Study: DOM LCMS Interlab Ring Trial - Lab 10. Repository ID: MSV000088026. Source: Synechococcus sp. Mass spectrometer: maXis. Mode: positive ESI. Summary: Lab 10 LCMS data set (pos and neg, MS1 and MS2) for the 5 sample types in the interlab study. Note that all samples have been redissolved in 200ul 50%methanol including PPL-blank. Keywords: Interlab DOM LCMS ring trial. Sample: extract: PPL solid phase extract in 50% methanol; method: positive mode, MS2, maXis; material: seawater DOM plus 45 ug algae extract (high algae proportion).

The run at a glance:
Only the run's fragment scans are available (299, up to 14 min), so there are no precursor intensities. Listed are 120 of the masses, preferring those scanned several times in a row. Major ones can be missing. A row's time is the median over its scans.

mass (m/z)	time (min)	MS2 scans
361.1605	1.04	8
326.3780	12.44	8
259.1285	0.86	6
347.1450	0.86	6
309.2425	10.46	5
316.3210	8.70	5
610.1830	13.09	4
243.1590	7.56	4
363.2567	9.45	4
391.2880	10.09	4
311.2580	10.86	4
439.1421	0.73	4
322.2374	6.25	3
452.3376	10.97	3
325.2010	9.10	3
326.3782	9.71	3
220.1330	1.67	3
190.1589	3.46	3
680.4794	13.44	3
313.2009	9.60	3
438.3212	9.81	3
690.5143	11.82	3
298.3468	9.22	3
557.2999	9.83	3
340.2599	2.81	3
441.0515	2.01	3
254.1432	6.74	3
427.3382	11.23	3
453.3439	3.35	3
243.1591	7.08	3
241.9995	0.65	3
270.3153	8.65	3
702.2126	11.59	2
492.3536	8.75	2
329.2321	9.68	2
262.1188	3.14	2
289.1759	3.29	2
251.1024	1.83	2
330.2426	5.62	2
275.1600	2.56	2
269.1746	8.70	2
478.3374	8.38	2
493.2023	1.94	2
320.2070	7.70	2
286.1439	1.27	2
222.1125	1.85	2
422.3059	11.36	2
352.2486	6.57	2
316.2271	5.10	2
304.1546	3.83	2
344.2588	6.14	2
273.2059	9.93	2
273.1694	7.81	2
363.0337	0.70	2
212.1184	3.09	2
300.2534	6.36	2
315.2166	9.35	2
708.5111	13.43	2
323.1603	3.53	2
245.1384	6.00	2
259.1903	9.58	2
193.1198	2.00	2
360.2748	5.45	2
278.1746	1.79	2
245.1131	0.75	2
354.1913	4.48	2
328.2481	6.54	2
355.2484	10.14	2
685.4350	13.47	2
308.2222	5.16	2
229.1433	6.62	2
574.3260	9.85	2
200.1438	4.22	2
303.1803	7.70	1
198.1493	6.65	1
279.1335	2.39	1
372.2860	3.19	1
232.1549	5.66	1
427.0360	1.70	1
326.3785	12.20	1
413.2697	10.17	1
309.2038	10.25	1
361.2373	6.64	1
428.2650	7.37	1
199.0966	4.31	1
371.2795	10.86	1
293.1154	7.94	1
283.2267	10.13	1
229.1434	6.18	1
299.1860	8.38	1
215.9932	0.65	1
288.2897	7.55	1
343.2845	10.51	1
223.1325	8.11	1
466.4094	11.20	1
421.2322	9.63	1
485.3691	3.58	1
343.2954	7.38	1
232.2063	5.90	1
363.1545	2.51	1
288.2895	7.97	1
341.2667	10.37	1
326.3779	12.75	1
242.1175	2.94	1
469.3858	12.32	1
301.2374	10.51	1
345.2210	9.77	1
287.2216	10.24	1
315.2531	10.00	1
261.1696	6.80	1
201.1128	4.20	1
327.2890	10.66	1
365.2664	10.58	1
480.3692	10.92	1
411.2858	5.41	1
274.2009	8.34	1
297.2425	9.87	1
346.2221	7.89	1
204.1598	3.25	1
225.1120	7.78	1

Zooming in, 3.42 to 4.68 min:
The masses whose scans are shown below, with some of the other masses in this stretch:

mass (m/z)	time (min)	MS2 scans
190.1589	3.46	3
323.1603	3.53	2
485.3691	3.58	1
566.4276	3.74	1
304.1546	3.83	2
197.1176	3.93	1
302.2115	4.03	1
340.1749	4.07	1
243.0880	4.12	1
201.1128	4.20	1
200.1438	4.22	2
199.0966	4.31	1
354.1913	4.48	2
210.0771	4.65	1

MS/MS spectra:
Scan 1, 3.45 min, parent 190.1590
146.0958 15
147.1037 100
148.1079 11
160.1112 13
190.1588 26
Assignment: C13H20N+; most likely C13H19N as [M+H]+. No structure assigned.
Chance of each structure for C13H19N [M+H]+:
2-butyl-5,6,7,8-tetrahydroquinoline, CCCCc1ccc2c(n1)CCCC2 0.11
other 0.89
Assigned peaks:
146.0958: C10H12N+ (loss of C3H8)
147.1037: C10H13N+•
160.1112: C11H14N+ (loss of C2H6)
190.1588: C13H20N+ precursor

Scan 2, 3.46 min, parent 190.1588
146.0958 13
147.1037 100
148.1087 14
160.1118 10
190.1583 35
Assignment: C13H20N+; most likely C13H19N as [M+H]+. No structure assigned.
Chance of each structure for C13H19N [M+H]+:
2-butyl-5,6,7,8-tetrahydroquinoline, CCCCc1ccc2c(n1)CCCC2 0.11
other 0.89
Assigned peaks:
146.0958: C10H12N+ (loss of C3H8)
147.1037: C10H13N+•
160.1118: C11H14N+ (loss of C2H6)
190.1583: C13H20N+ precursor

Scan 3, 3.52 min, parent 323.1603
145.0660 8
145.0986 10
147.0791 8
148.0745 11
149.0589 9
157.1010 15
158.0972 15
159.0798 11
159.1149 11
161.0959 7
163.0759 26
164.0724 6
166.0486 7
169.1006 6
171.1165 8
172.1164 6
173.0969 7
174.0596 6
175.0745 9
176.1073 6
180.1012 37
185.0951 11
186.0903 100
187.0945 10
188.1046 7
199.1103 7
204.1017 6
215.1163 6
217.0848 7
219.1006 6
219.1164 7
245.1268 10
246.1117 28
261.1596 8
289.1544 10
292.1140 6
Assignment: Fragments with one fitting formula: 171.1165 C13H15+, 169.1006 C13H13+, 157.1010 C12H13+. Formula candidates: C16H23N2O5+, score 0.31.

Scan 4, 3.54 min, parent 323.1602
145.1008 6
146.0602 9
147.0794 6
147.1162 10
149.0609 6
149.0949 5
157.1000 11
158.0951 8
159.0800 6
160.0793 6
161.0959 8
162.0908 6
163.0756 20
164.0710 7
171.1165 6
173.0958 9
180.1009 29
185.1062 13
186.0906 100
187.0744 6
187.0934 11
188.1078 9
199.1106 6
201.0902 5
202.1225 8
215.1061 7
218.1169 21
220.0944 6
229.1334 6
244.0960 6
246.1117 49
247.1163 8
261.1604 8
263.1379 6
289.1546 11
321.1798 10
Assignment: Formula candidates: C16H23N2O5+, score 0.86. If right, neutral C16H22N2O5, [M+H]+. If C16H23N2O5+: fragments: 263.1379 C14H19N2O3+, 246.1117 C14H16NO3+, 244.0960 C14H14NO3+, 229.1334 C14H17N2O+, 218.1169 C13H16NO2+, 215.1061 C14H15O2+, 202.1225 C13H16NO+, 201.0902 C13H13O2+, 199.1106 C14H15O+, 187.0744 C12H11O2+, 186.0906 C12H12NO+, 185.1062 C12H13N2+, 180.1009 C10H14NO2+, 173.0958 C12H13O+, 171.1165 C13H15+, 164.0710 C9H10NO2+, 163.0756 C10H11O2+, 162.0908 C10H12NO+, 161.0959 C11H13O+, 159.0800 C11H11O+, 158.0951 C11H12N+, 157.1000 C12H13+, 149.0949 C10H13O+, 147.1162 C11H15+, 147.0794 C10H11O+, 146.0602 C9H8NO+, 145.1008 C11H13+.

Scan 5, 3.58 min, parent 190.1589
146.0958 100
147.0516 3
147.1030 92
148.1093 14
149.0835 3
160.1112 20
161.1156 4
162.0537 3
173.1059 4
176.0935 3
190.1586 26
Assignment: C13H20N+; most likely C13H19N as [M+H]+. No structure assigned.
Chance of each structure for C13H19N [M+H]+:
2-butyl-5,6,7,8-tetrahydroquinoline, CCCCc1ccc2c(n1)CCCC2 0.11
other 0.89
Assigned peaks:
146.0958: C10H12N+ (loss of C3H8)
147.1030: C10H13N+•
160.1112: C11H14N+ (loss of C2H6)
190.1586: C13H20N+ precursor

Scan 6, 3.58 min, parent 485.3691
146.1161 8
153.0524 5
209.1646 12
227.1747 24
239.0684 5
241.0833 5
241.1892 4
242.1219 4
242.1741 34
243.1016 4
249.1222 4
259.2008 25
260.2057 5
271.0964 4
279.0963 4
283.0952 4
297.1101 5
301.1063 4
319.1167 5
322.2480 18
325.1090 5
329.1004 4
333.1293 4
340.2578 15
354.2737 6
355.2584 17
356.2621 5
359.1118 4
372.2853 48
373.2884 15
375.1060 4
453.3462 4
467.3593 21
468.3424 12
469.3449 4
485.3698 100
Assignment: C25H49N4O5+; most likely C25H48N4O5 as [M+H]+. No structure assigned.
Chance of each structure for C25H48N4O5 [M+H]+:
COC(=O)CCCCCNC(=O)CCCCCNC(=O)CCCCCNC(=O)CCCCCN (in silico) 0.21
other 0.79
Assigned peaks:
146.1161: C7H16NO2+
209.1646: C12H21N2O+
227.1747: C12H23N2O2+
241.1892: C13H25N2O2+
242.1741: C13H24NO3+
243.1016: C15H15O3+
249.1222: C13H17N2O3+
259.2008: C13H27N2O3+
322.2480: C18H32N3O2+ (loss of C7H17NO3)
340.2578: C18H34N3O3+ (loss of C7H15NO2)
354.2737: C19H36N3O3+ (loss of C6H13NO2)
355.2584: C19H35N2O4+ (loss of C6H14N2O)
372.2853: C19H38N3O4+ (loss of C6H11NO)
467.3593: C25H47N4O4+ (loss of H2O)
468.3424: C25H46N3O5+ (loss of NH3)
485.3698: C25H49N4O5+ precursor

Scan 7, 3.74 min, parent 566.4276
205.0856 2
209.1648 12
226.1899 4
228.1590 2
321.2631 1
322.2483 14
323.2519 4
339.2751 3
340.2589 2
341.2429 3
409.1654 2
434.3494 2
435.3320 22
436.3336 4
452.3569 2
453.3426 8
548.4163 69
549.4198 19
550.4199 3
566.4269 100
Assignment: C30H56N5O5+; most likely C30H55N5O5 as [M+H]+. No structure assigned.
Chance of each structure for C30H55N5O5 [M+H]+:
O=C1CCCCCNC(=O)CCCCCNC(=O)CCCCCNC(=O)CCCCCNC(=O)CCCCCN1 0.45
other 0.55
Assigned peaks:
209.1648: C12H21N2O+
226.1899: C12H24N3O+
322.2483: C18H32N3O2+
341.2429: C18H33N2O4+
435.3320: C24H43N4O3+ (loss of C6H13NO2)
453.3426: C24H45N4O4+ (loss of C6H11NO)
548.4163: C30H54N5O4+ (loss of H2O)
566.4269: C30H56N5O5+ precursor

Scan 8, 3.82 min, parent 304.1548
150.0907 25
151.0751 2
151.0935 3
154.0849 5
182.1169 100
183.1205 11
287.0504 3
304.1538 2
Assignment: Likely Cocaine, COC(=O)C1C(OC(=O)c2ccccc2)CC2CCC1N2C (C17H21NO4, [M+H]+). Class: Benzene and substituted derivatives.
Chance of each structure for C17H21NO4 [M+H]+:
Cocaine, COC(=O)C1C(OC(=O)c2ccccc2)CC2CCC1N2C 0.80
COC(=O)C1(OC(=O)c2ccccc2)CC2CCC(C1)N2C 0.04
other 0.16
Assigned peaks:
150.0907: C9H12NO+ (loss of C8H10O3)
154.0849: C8H12NO2+ (loss of C9H10O2)
182.1169: C10H16NO2+ from *C1CC2CCC(C1C(=O)OC)N2C
304.1538: C17H22NO4+ precursor

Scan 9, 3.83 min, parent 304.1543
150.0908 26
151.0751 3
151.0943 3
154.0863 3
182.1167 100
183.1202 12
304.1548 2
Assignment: Likely Cocaine, COC(=O)C1C(OC(=O)c2ccccc2)CC2CCC1N2C (C17H21NO4, [M+H]+).
Chance of each structure for C17H21NO4 [M+H]+:
Cocaine, COC(=O)C1C(OC(=O)c2ccccc2)CC2CCC1N2C 0.80
COC(=O)C1(OC(=O)c2ccccc2)CC2CCC(C1)N2C 0.04
other 0.16
Assigned peaks:
150.0908: C9H12NO+ (loss of C8H10O3)
182.1167: C10H16NO2+ from *C1CC2CCC(C1C(=O)OC)N2C
304.1548: C17H22NO4+ precursor

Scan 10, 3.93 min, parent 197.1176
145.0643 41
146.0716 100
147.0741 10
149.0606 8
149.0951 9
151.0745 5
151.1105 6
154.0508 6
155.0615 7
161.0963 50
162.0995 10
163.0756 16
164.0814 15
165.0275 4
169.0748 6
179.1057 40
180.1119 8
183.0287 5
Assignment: C11H17O3+; most likely C11H16O3 as [M+H]+. No structure assigned.
Assigned peaks:
145.0643: C10H9O+
146.0716: C10H10O+•
149.0951: C10H13O+ (loss of CH4O2)
151.0745: C9H11O2+ (loss of C2H6O)
151.1105: C10H15O+ (loss of CH2O2)
161.0963: C11H13O+ (loss of 2 H2O)
163.0756: C10H11O2+
179.1057: C11H15O2+ (loss of H2O)

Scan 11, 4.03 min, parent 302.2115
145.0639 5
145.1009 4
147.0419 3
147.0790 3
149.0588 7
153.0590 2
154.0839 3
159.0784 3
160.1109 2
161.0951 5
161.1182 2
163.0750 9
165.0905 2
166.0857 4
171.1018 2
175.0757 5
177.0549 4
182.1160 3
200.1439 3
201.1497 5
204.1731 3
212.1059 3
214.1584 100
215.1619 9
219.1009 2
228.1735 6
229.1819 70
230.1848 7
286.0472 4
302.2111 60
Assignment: Best ion formula, uncertain: C19H28NO2+.
Assigned peaks:
145.0639: C10H9O+ (loss of C9H19NO)
145.1009: C11H13+ (loss of C8H15NO2)
149.0588: C9H9O2+ (loss of C10H19N)
161.0951: C11H13O+ (loss of C8H15NO)
163.0750: C10H11O2+ (loss of C9H17N)
175.0757: C11H11O2+ (loss of C8H17N)
214.1584: C15H20N+ (loss of C4H8O2)
228.1735: C16H22N+ (loss of C3H6O2)
229.1819: C16H23N+•
302.2111: C19H28NO2+ precursor

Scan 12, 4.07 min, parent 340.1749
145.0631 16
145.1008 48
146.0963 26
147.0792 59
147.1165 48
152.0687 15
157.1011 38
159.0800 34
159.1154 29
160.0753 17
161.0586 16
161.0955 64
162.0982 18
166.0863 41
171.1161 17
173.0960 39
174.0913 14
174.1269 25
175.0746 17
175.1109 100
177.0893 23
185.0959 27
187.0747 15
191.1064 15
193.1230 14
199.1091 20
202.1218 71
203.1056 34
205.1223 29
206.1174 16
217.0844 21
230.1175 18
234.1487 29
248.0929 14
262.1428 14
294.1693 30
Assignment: C17H26NO6+; most likely C17H25NO6 as [M+H]+. No structure assigned. Class: Carboxylic acids and derivatives.
Assigned peaks:
145.1008: C11H13+ (loss of C6H13NO6)
146.0963: C10H12N+ (loss of C7H14O6)
147.0792: C10H11O+ (loss of C7H15NO5)
147.1165: C11H15+ (loss of C6H11NO6)
157.1011: C12H13+ (loss of C5H13NO6)
159.0800: C11H11O+ (loss of C6H15NO5)
159.1154: C12H15+ (loss of C5H11NO6)
160.0753: C10H10NO+ (loss of C7H16O5)
161.0586: C10H9O2+ (loss of C7H17NO4)
161.0955: C11H13O+ (loss of C6H13NO5)
166.0863: C9H12NO2+ (loss of C8H14O4)
171.1161: C13H15+ (loss of C4H11NO6)
173.0960: C12H13O+ (loss of C5H13NO5)
174.0913: C11H12NO+ (loss of C6H14O5)
174.1269: C12H16N+ (loss of C5H10O6)
175.0746: C11H11O2+ (loss of C6H15NO4)
175.1109: C12H15O+ (loss of C5H11NO5)
185.0959: C13H13O+
187.0747: C12H11O2+
191.1064: C12H15O2+ (loss of C5H11NO4)
202.1218: C13H16NO+ (loss of C4H10O5)
203.1056: C13H15O2+ (loss of C4H11NO4)
205.1223: C13H17O2+ (loss of C4H9NO4)
206.1174: C12H16NO2+ (loss of C5H10O4)
230.1175: C14H16NO2+
234.1487: C14H20NO2+ (loss of C3H6O4)
262.1428: C15H20NO3+ (loss of C2H6O3)
294.1693: C16H24NO4+ (loss of CH2O2)

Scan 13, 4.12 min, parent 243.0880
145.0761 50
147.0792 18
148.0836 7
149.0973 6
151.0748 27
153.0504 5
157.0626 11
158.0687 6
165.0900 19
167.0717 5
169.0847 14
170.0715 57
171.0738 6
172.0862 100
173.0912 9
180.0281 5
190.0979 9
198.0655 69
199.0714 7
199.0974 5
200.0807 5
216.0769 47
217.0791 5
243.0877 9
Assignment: Tentative: lumichrome (C12H10N4O2, [M+H]+), c1c(C)c(C)cc2nc3c(O)nc(O)nc3nc12, or a close isomer.
Assigned peaks:
145.0761: C9H9N2+ (loss of C3H2N2O2)
157.0626: C9H7N3+•
170.0715: C10H8N3+ (loss of C2H3NO2)
172.0862: C10H10N3+ (loss of C2HNO2)
198.0655: C11H8N3O+ (loss of CH3NO)
199.0974: C11H11N4+ (loss of CO2)
200.0807: C11H10N3O+ (loss of HNCO)
216.0769: C11H10N3O2+ (loss of HCN)
243.0877: C12H11N4O2+ precursor

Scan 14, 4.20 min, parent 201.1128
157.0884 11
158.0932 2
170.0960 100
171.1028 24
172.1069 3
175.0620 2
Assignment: Neutral losses: CH2O to 171.1028. Fragments with one fitting formula: 170.0960 C12H12N+.

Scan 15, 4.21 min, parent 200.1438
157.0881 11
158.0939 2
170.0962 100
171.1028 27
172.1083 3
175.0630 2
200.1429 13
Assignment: C14H18N+; most likely C14H17N as [M+H]+. No structure assigned.
Assigned peaks:
157.0881: C11H11N+•
170.0962: C12H12N+ (loss of C2H6)
171.1028: C12H13N+•
200.1429: C14H18N+ precursor

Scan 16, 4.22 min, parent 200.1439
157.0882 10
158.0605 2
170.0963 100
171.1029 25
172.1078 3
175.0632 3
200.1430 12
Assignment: C14H18N+; most likely C14H17N as [M+H]+. No structure assigned. Class: Quinolines and derivatives.
Assigned peaks:
170.0963: C12H12N+ (loss of C2H6)
171.1029: C12H13N+•
200.1430: C14H18N+ precursor

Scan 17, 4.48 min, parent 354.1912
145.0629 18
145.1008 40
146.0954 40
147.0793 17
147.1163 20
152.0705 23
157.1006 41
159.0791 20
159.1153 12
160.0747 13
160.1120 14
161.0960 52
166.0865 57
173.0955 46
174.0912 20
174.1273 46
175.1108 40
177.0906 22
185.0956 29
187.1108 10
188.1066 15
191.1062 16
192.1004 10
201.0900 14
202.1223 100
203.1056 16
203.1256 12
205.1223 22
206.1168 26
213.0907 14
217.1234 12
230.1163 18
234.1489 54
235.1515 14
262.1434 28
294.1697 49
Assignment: C18H28NO6+; most likely C18H27NO6 as [M+H]+. No structure assigned.
Assigned peaks:
145.1008: C11H13+
146.0954: C10H12N+
147.0793: C10H11O+
147.1163: C11H15+
152.0705: C8H10NO2+
157.1006: C12H13+ (loss of C6H15NO6)
159.0791: C11H11O+ (loss of C7H17NO5)
159.1153: C12H15+ (loss of C6H13NO6)
160.0747: C10H10NO+ (loss of C8H18O5)
160.1120: C11H14N+ (loss of C7H14O6)
161.0960: C11H13O+ (loss of C7H15NO5)
166.0865: C9H12NO2+ (loss of C9H16O4)
173.0955: C12H13O+ (loss of C6H15NO5)
174.0912: C11H12NO+ (loss of C7H16O5)
174.1273: C12H16N+ (loss of C6H12O6)
175.1108: C12H15O+ (loss of C6H13NO5)
177.0906: C11H13O2+ (loss of C7H15NO4)
185.0956: C13H13O+
187.1108: C13H15O+ (loss of C5H13NO5)
188.1066: C12H14NO+ (loss of C6H14O5)
191.1062: C12H15O2+ (loss of C6H13NO4)
192.1004: C11H14NO2+ (loss of C7H14O4)
202.1223: C13H16NO+ (loss of C5H12O5)
203.1056: C13H15O2+ (loss of C5H13NO4)
205.1223: C13H17O2+ (loss of C5H11NO4)
206.1168: C12H16NO2+ (loss of C6H12O4)
234.1489: C14H20NO2+ (loss of C4H8O4)
262.1434: C15H20NO3+ (loss of C3H8O3)
294.1697: C16H24NO4+ (loss of C2H4O2)

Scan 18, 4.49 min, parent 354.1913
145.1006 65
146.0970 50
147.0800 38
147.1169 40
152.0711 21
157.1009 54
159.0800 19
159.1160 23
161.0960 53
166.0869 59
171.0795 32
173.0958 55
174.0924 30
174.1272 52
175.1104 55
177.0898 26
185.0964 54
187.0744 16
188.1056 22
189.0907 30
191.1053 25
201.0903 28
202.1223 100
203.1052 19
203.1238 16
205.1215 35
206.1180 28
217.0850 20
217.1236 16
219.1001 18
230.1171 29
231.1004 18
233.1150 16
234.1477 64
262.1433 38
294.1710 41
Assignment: C18H28NO6+; most likely C18H27NO6 as [M+H]+. No structure assigned.
Assigned peaks:
145.1006: C11H13+
147.0800: C10H11O+
147.1169: C11H15+
152.0711: C8H10NO2+
157.1009: C12H13+ (loss of C6H15NO6)
159.0800: C11H11O+ (loss of C7H17NO5)
159.1160: C12H15+ (loss of C6H13NO6)
161.0960: C11H13O+ (loss of C7H15NO5)
171.0795: C12H11O+
173.0958: C12H13O+ (loss of C6H15NO5)
174.1272: C12H16N+ (loss of C6H12O6)
175.1104: C12H15O+ (loss of C6H13NO5)
177.0898: C11H13O2+ (loss of C7H15NO4)
185.0964: C13H13O+
187.0744: C12H11O2+
188.1056: C12H14NO+ (loss of C6H14O5)
189.0907: C12H13O2+ (loss of C6H15NO4)
191.1053: C12H15O2+ (loss of C6H13NO4)
202.1223: C13H16NO+ (loss of C5H12O5)
203.1052: C13H15O2+ (loss of C5H13NO4)
205.1215: C13H17O2+ (loss of C5H11NO4)
219.1001: C13H15O3+ (loss of C5H13NO3)
234.1477: C14H20NO2+ (loss of C4H8O4)
262.1433: C15H20NO3+ (loss of C3H8O3)

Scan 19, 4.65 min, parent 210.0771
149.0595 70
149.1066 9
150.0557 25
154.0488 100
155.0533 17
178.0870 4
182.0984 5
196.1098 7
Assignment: Neutral losses: C2H4O2 to 150.0557. Fragments with one fitting formula: 149.1066 C9H13N2+.

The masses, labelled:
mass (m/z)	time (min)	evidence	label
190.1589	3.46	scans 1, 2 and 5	probably C13H19N [M+H]+
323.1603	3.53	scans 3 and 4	unknown
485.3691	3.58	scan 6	probably C25H48N4O5 [M+H]+
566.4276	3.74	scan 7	probably C30H55N5O5 [M+H]+
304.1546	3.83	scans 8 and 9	likely Cocaine, C17H21NO4 [M+H]+
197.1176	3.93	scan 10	probably C11H16O3 [M+H]+
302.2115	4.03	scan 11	tentatively C19H28NO2+
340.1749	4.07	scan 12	probably C17H25NO6 [M+H]+
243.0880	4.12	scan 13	tentatively lumichrome or an isomer, C12H10N4O2 [M+H]+
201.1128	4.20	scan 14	unknown
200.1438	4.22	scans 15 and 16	probably C14H17N [M+H]+
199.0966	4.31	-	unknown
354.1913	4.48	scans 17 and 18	probably C18H27NO6 [M+H]+
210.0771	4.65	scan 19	unknown